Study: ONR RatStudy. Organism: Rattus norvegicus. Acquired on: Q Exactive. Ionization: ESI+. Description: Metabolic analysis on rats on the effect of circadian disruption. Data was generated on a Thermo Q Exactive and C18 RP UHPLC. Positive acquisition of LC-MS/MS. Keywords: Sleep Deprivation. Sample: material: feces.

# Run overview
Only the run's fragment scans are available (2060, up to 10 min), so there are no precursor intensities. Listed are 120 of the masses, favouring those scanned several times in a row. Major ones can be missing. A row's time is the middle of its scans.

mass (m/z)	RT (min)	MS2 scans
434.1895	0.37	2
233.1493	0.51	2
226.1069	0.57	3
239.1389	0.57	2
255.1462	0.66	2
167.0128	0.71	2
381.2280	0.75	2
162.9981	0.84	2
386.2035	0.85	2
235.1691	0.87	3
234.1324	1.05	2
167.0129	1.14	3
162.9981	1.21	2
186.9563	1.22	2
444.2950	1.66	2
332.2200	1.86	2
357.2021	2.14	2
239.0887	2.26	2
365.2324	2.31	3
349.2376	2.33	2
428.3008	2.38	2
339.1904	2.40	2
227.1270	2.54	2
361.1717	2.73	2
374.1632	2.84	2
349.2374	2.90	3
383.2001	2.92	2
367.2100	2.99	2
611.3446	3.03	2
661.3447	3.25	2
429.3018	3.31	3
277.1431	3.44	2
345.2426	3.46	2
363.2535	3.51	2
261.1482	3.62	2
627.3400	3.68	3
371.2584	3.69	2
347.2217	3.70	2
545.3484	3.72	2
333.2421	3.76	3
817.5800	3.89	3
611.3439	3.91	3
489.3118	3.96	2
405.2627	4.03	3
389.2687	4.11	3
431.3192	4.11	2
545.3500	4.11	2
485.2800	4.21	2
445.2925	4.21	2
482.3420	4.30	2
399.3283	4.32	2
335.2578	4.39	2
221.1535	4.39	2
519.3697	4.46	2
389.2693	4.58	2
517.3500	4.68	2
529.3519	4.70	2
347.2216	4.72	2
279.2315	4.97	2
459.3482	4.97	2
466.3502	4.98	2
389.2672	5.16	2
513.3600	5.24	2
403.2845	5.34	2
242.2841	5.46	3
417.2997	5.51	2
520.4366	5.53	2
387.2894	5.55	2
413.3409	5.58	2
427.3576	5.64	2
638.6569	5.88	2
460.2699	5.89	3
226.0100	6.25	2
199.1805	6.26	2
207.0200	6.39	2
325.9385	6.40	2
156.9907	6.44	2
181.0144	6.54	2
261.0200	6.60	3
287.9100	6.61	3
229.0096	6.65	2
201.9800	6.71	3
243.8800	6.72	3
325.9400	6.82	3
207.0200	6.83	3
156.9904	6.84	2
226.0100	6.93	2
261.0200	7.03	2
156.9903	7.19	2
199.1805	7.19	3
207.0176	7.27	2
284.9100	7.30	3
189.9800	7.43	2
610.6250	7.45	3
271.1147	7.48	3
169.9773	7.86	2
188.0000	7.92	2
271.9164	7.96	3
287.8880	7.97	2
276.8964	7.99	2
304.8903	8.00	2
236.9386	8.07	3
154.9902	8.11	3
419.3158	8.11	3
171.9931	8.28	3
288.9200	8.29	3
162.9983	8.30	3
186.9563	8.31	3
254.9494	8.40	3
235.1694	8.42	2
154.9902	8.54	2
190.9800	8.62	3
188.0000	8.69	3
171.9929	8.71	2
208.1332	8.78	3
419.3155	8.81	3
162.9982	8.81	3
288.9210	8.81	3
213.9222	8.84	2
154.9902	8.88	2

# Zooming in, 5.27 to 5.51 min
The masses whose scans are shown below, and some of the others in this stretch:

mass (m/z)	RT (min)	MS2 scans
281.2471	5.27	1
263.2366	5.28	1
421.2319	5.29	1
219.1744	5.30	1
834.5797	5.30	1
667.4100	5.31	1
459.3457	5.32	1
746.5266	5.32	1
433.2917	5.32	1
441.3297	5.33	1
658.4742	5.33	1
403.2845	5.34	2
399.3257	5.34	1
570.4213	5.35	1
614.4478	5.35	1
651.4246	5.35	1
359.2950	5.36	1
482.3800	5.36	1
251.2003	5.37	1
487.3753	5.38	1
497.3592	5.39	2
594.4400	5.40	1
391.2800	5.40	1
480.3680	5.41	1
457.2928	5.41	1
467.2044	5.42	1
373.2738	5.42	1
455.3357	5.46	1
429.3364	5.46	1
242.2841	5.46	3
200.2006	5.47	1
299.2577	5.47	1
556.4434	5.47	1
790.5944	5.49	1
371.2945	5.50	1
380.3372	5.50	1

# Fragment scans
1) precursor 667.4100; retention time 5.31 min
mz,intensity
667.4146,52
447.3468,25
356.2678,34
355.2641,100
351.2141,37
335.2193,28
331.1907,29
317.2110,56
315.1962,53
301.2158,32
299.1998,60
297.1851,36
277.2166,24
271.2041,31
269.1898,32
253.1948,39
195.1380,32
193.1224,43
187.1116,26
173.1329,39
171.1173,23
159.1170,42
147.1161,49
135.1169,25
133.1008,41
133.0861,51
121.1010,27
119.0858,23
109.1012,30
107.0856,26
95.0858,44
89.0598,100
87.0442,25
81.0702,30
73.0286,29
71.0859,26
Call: Small ions: 173.1329 C13H17+, 171.1173 C13H15+, 159.1170 C12H15+, 135.1169 C10H15+, 133.1008 C10H13+, 119.0858 C9H11+, 109.1012 C8H13+, 107.0856 C8H11+, 95.0858 C7H11+, 89.0598 C4H9O2+, 87.0442 C4H7O2+, 81.0702 C6H9+, 73.0286 C3H5O2+, 71.0859 C5H11+. Commonly read as 89.0598 (polyethylene glycol unit), though other structures fit.

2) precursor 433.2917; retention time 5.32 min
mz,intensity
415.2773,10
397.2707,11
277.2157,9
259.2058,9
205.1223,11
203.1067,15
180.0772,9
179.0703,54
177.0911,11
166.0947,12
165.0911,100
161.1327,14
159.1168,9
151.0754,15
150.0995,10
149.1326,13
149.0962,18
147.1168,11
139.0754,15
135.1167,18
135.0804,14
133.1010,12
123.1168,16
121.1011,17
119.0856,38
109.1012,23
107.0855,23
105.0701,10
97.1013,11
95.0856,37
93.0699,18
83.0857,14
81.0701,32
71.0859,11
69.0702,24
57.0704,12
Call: The ion is C26H41O5+. (p = 0.99).
Assigned peaks:
- 57.0704 = C4H9+
- 69.0702 = C5H9+
- 71.0859 = C5H11+
- 81.0701 = C6H9+
- 83.0857 = C6H11+
- 93.0699 = C7H9+
- 95.0856 = C7H11+
- 97.1013 = C7H13+
- 105.0701 = C8H9+
- 107.0855 = C8H11+
- 109.1012 = C8H13+
- 119.0856 = C9H11+
- 123.1168 = C9H15+
- 133.1010 = C10H13+
- 135.0804 = C9H11O+
- 135.1167 = C10H15+
- 139.0754 = C8H11O2+
- 147.1168 = C11H15+
- 149.0962 = C10H13O+
- 149.1326 = C11H17+
- 151.0754 = C9H11O2+
- 159.1168 = C12H15+
- 161.1327 = C12H17+
- 165.0911 = C10H13O2+
- 177.0911 = C11H13O2+
- 179.0703 = C10H11O3+
- 203.1067 = C13H15O2+
- 205.1223 = C13H17O2+
- 259.2058 = C18H27O+
- 277.2157 = C18H29O2+

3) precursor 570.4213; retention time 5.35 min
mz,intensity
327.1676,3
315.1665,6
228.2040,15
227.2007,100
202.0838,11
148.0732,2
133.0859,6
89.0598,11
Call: [M+NH4]+ of C28H56O10; probably CCCCCCCCCCCC(=O)OCCOCCOCCOCCOCCOCCOCCOCCO or a near isomer. (p = 0.75). Class: Fatty Acyls.
Assigned peaks:
- 89.0598 = C4H9O2+
- 133.0859 = C6H13O3+
- 227.2007 = C14H27O2+
- 315.1665 = C12H27O9+

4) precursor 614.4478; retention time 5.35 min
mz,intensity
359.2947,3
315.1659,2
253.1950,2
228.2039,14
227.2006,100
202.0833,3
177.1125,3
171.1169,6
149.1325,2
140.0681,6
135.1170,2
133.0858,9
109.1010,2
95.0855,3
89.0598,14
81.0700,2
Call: [M+NH4]+ of C30H60O11; a weak lead is CCCCCCCCCCCC(=O)OCCOCCOCCOCCOCCOCCOCCOCCOCCO or something close to it. (p = 0.60). Class: Fatty Acyls.
Assigned peaks:
- 89.0598 = C4H9O2+
- 133.0858 = C6H13O3+
- 171.1169 = C13H15+
- 227.2006 = C14H27O2+

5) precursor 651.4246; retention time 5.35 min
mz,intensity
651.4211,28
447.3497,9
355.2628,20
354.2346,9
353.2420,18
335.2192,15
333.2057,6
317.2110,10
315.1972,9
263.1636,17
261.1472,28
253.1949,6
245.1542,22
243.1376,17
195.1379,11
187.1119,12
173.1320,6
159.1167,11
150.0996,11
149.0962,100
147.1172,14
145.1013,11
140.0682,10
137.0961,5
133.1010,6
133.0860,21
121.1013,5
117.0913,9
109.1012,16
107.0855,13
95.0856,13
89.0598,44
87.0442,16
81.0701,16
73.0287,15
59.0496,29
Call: Tentative composition C40H59O7+. This ion alone may not settle the call. (p = 0.70).
Assigned peaks:
- 59.0496 = C3H7O+
- 73.0287 = C3H5O2+
- 81.0701 = C6H9+
- 87.0442 = C4H7O2+
- 95.0856 = C7H11+
- 107.0855 = C8H11+
- 109.1012 = C8H13+
- 117.0913 = C6H13O2+
- 133.1010 = C10H13+
- 137.0961 = C9H13O+
- 145.1013 = C11H13+
- 147.1172 = C11H15+
- 149.0962 = C10H13O+
- 159.1167 = C12H15+
- 173.1320 = C13H17+
- 187.1119 = C13H15O+
- 195.1379 = C12H19O2+
- 243.1376 = C16H19O2+
- 245.1542 = C16H21O2+
- 253.1949 = C19H25+
- 261.1472 = C16H21O3+
- 263.1636 = C16H23O3+
- 315.1972 = C20H27O3+
- 317.2110 = C20H29O3+
- 333.2057 = C20H29O4+
- 355.2628 = C24H35O2+
- 447.3497 = C28H47O4+
- 651.4211 = C40H59O7+ (precursor)

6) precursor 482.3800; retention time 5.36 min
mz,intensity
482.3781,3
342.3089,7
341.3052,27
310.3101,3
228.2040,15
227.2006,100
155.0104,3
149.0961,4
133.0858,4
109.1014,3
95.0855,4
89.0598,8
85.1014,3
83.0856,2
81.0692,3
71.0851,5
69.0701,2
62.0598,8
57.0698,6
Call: Small ions: 89.0598 C4H9O2+, 62.0598 C2H8NO+, 57.0698 C4H9+.

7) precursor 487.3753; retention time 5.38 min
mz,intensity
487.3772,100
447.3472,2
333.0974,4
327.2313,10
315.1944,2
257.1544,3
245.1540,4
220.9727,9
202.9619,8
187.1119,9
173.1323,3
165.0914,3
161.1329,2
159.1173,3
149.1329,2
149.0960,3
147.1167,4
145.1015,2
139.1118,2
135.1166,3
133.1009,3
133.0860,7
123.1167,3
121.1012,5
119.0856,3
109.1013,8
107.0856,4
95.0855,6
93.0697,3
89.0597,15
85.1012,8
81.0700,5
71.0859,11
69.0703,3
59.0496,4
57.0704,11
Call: Tentative composition C31H51O4+. A better scan would help confirm this. (p = 0.72).
Assigned peaks:
- 57.0704 = C4H9+
- 59.0496 = C3H7O+
- 69.0703 = C5H9+
- 71.0859 = C5H11+
- 81.0700 = C6H9+
- 85.1012 = C6H13+
- 93.0697 = C7H9+
- 95.0855 = C7H11+
- 107.0856 = C8H11+
- 109.1013 = C8H13+
- 119.0856 = C9H11+
- 123.1167 = C9H15+
- 133.1009 = C10H13+
- 135.1166 = C10H15+
- 139.1118 = C9H15O+
- 145.1015 = C11H13+
- 147.1167 = C11H15+
- 149.0960 = C10H13O+
- 149.1329 = C11H17+
- 159.1173 = C12H15+
- 161.1329 = C12H17+
- 165.0914 = C10H13O2+
- 173.1323 = C13H17+
- 187.1119 = C13H15O+
- 245.1540 = C16H21O2+
- 257.1544 = C17H21O2+
- 315.1944 = C20H27O3+
- 327.2313 = C22H31O2+
- 447.3472 = C28H47O4+
- 487.3772 = C31H51O4+ (precursor)

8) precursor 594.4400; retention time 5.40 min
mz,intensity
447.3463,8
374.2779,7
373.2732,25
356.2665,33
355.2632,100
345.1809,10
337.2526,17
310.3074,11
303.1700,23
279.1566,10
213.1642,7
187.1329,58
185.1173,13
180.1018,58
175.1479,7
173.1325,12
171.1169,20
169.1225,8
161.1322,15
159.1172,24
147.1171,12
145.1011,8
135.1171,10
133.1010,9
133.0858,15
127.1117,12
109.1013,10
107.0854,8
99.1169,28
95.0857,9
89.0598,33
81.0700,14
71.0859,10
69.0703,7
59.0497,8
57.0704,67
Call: Tentative composition C34H60NO7+. (p = 0.52).
Assigned peaks:
- 57.0704 = C4H9+
- 59.0497 = C3H7O+
- 69.0703 = C5H9+
- 71.0859 = C5H11+
- 81.0700 = C6H9+
- 95.0857 = C7H11+
- 99.1169 = C7H15+
- 107.0854 = C8H11+
- 109.1013 = C8H13+
- 127.1117 = C8H15O+
- 133.1010 = C10H13+
- 135.1171 = C10H15+
- 145.1011 = C11H13+
- 147.1171 = C11H15+
- 159.1172 = C12H15+
- 161.1322 = C12H17+
- 169.1225 = C10H17O2+
- 171.1169 = C13H15+
- 173.1325 = C13H17+
- 175.1479 = C13H19+
- 180.1018 = C10H14NO2+
- 185.1173 = C10H17O3+
- 187.1329 = C10H19O3+
- 213.1642 = C16H21+
- 373.2732 = C24H37O3+
- 447.3463 = C28H47O4+

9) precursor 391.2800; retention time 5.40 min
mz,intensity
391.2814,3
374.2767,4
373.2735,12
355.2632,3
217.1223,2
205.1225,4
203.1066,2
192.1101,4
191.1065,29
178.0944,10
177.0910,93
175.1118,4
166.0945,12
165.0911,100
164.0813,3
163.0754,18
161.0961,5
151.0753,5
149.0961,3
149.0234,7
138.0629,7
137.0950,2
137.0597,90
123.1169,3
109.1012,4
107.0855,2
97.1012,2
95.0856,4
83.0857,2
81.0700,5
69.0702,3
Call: Ranked ion formulas (unconfirmed): C19H39N2O6+, score 0.33.

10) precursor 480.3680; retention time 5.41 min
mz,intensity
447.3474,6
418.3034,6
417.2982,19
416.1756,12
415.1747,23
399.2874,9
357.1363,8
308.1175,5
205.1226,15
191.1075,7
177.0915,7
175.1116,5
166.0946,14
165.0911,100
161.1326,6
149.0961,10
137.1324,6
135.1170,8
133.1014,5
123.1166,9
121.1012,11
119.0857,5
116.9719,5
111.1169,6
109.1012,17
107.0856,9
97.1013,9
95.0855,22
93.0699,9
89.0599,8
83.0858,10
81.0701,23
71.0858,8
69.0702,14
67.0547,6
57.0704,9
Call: Tentative composition C28H50NO5+. (p = 0.57).
Assigned peaks:
- 57.0704 = C4H9+
- 67.0547 = C5H7+
- 69.0702 = C5H9+
- 71.0858 = C5H11+
- 81.0701 = C6H9+
- 83.0858 = C6H11+
- 93.0699 = C7H9+
- 95.0855 = C7H11+
- 97.1013 = C7H13+
- 107.0856 = C8H11+
- 109.1012 = C8H13+
- 111.1169 = C8H15+
- 119.0857 = C9H11+
- 123.1166 = C9H15+
- 133.1014 = C10H13+
- 135.1170 = C10H15+
- 137.1324 = C10H17+
- 149.0961 = C10H13O+
- 161.1326 = C12H17+
- 165.0911 = C10H13O2+
- 175.1116 = C12H15O+
- 177.0915 = C11H13O2+
- 191.1075 = C12H15O2+
- 205.1226 = C13H17O2+
- 399.2874 = C26H39O3+
- 417.2982 = C26H41O4+

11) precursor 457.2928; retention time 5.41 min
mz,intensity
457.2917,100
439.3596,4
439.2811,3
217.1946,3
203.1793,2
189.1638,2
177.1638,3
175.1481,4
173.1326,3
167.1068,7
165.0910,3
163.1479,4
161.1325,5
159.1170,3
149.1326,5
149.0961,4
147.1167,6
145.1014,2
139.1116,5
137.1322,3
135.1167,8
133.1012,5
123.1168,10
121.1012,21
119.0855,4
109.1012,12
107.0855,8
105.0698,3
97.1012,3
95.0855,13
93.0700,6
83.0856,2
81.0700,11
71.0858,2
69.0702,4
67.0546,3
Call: Tentative composition C28H41O5+. A better scan would help confirm this. (p = 0.76).
Assigned peaks:
- 67.0546 = C5H7+
- 69.0702 = C5H9+
- 71.0858 = C5H11+
- 81.0700 = C6H9+
- 83.0856 = C6H11+
- 93.0700 = C7H9+
- 95.0855 = C7H11+
- 97.1012 = C7H13+
- 105.0698 = C8H9+
- 107.0855 = C8H11+
- 109.1012 = C8H13+
- 119.0855 = C9H11+
- 123.1168 = C9H15+
- 133.1012 = C10H13+
- 135.1167 = C10H15+
- 137.1322 = C10H17+
- 139.1116 = C9H15O+
- 145.1014 = C11H13+
- 147.1167 = C11H15+
- 149.0961 = C10H13O+
- 149.1326 = C11H17+
- 159.1170 = C12H15+
- 161.1325 = C12H17+
- 163.1479 = C12H19+
- 165.0910 = C10H13O2+
- 167.1068 = C10H15O2+
- 173.1326 = C13H17+
- 175.1481 = C13H19+
- 177.1638 = C13H21+
- 189.1638 = C14H21+
- 203.1793 = C15H23+
- 217.1946 = C16H25+
- 457.2917 = C28H41O5+ (precursor)

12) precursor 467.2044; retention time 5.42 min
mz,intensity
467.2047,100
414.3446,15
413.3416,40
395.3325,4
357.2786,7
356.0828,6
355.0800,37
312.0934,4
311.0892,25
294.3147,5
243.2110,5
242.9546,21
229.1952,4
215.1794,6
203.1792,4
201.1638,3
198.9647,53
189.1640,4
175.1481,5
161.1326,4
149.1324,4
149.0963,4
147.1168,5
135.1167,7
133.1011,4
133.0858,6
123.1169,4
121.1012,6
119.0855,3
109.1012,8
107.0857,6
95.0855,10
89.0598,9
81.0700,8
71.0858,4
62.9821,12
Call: Tentative composition C25H32NaO7+. This ion alone may not settle the call.

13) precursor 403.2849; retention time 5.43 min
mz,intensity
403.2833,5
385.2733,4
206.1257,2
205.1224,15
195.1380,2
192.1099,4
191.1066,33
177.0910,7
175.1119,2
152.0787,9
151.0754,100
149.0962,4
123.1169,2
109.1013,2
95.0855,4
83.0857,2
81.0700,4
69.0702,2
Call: The ion is C25H39O4+. (p = 0.99). Class: Prenol lipids.
Assigned peaks:
- 95.0855 = C7H11+
- 149.0962 = C10H13O+
- 151.0754 = C9H11O2+
- 177.0910 = C11H13O2+
- 191.1066 = C12H15O2+
- 205.1224 = C13H17O2+
- 403.2833 = C25H39O4+ (precursor)

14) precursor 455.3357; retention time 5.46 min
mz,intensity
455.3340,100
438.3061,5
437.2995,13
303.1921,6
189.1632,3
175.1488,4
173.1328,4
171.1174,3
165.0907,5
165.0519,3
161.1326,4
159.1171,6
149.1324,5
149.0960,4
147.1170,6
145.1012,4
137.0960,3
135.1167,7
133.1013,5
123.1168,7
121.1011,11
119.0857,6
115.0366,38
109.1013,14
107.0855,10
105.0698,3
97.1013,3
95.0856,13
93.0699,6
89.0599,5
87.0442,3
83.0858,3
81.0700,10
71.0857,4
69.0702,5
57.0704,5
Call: Tentative composition C24H48NaO6+. (p = 0.70).
Assigned peaks:
- 57.0704 = C4H9+
- 69.0702 = C5H9+
- 71.0857 = C5H11+
- 81.0700 = C6H9+
- 83.0858 = C6H11+
- 87.0442 = C4H7O2+
- 93.0699 = C7H9+
- 95.0856 = C7H11+
- 97.1013 = C7H13+
- 105.0698 = C8H9+
- 107.0855 = C8H11+
- 109.1013 = C8H13+
- 115.0366 = C3H8NaO3+
- 119.0857 = C9H11+
- 123.1168 = C9H15+
- 133.1013 = C10H13+
- 135.1167 = C10H15+
- 137.0960 = C9H13O+
- 145.1012 = C11H13+
- 147.1170 = C11H15+
- 149.0960 = C10H13O+
- 149.1324 = C11H17+
- 159.1171 = C12H15+
- 161.1326 = C12H17+
- 165.0907 = C10H13O2+
- 171.1174 = C13H15+
- 173.1328 = C13H17+
- 175.1488 = C13H19+
- 189.1632 = C14H21+
- 455.3340 = C24H48NaO6+ (precursor)

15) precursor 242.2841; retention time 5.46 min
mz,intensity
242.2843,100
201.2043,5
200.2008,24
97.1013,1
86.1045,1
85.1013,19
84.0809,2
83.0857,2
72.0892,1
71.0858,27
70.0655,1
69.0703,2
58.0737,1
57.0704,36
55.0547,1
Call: The ion is C16H36N+. (p = 1.00). Class: Organonitrogen compounds.
Assigned peaks:
- 57.0704 = C4H9+
- 69.0703 = C5H9+
- 71.0858 = C5H11+
- 83.0857 = C6H11+
- 85.1013 = C6H13+
- 242.2843 = C16H36N+ (precursor)

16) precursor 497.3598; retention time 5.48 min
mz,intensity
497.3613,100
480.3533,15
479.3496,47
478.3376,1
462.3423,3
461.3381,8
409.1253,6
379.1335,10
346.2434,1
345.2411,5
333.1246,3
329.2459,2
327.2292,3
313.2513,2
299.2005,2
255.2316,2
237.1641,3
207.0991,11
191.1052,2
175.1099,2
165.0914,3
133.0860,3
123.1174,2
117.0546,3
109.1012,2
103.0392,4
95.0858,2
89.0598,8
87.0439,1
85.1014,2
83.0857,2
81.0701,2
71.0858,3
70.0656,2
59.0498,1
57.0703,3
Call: Likely formula C30H50O4 ([M+Na]+, ion C30H50NaO4+). (p = 0.96). Class: Prenol lipids.
Assigned peaks:
- 57.0703 = C4H9+
- 71.0858 = C5H11+
- 95.0858 = C7H11+
- 103.0392 = C4H7O3+
- 109.1012 = C8H13+
- 117.0546 = C5H9O3+
- 165.0914 = C10H13O2+
- 175.1099 = C10H16NaO+
- 191.1052 = C10H16NaO2+
- 207.0991 = C10H16NaO3+
- 237.1641 = C18H21+
- 327.2292 = C20H32NaO2+
- 479.3496 = C30H48NaO3+
- 497.3613 = C30H50NaO4+ (precursor)

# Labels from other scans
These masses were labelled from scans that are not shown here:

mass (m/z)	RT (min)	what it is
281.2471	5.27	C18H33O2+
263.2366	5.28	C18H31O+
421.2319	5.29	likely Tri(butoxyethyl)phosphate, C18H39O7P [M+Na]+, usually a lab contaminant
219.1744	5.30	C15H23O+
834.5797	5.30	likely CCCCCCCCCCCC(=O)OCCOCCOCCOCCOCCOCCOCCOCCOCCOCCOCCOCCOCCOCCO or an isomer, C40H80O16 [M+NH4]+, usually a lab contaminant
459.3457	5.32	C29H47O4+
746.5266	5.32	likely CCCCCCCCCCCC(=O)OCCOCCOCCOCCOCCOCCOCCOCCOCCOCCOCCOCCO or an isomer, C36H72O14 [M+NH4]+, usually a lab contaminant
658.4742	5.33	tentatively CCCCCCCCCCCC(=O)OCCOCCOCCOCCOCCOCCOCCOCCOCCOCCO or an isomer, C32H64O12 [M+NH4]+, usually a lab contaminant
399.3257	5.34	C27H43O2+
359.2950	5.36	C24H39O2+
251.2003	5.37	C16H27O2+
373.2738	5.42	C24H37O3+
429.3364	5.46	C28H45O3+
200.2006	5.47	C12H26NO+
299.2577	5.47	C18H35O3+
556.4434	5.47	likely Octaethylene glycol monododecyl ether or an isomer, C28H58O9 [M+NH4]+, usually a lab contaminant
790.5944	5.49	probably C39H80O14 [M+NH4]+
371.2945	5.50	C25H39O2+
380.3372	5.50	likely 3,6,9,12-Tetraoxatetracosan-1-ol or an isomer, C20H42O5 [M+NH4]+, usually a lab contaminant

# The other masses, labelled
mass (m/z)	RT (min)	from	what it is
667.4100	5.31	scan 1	unlabelled
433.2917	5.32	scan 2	C26H41O5+
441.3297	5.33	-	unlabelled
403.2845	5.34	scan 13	C25H39O4+
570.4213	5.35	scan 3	likely CCCCCCCCCCCC(=O)OCCOCCOCCOCCOCCOCCOCCOCCO or an isomer, C28H56O10 [M+NH4]+, usually a lab contaminant
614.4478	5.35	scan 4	tentatively CCCCCCCCCCCC(=O)OCCOCCOCCOCCOCCOCCOCCOCCOCCO or an isomer, C30H60O11 [M+NH4]+, usually a lab contaminant
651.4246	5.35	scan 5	tentatively C40H59O7+
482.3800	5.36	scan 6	unlabelled
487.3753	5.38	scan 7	tentatively C31H51O4+
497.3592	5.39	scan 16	probably C30H50O4 [M+Na]+
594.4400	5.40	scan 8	tentatively C34H60NO7+
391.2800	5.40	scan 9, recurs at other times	unlabelled (perhaps background, or a peak's tail)
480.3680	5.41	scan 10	tentatively C28H50NO5+
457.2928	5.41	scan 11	tentatively C28H41O5+
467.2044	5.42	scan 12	tentatively C25H32NaO7+
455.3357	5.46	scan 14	tentatively C24H48NaO6+
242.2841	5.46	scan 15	C16H36N+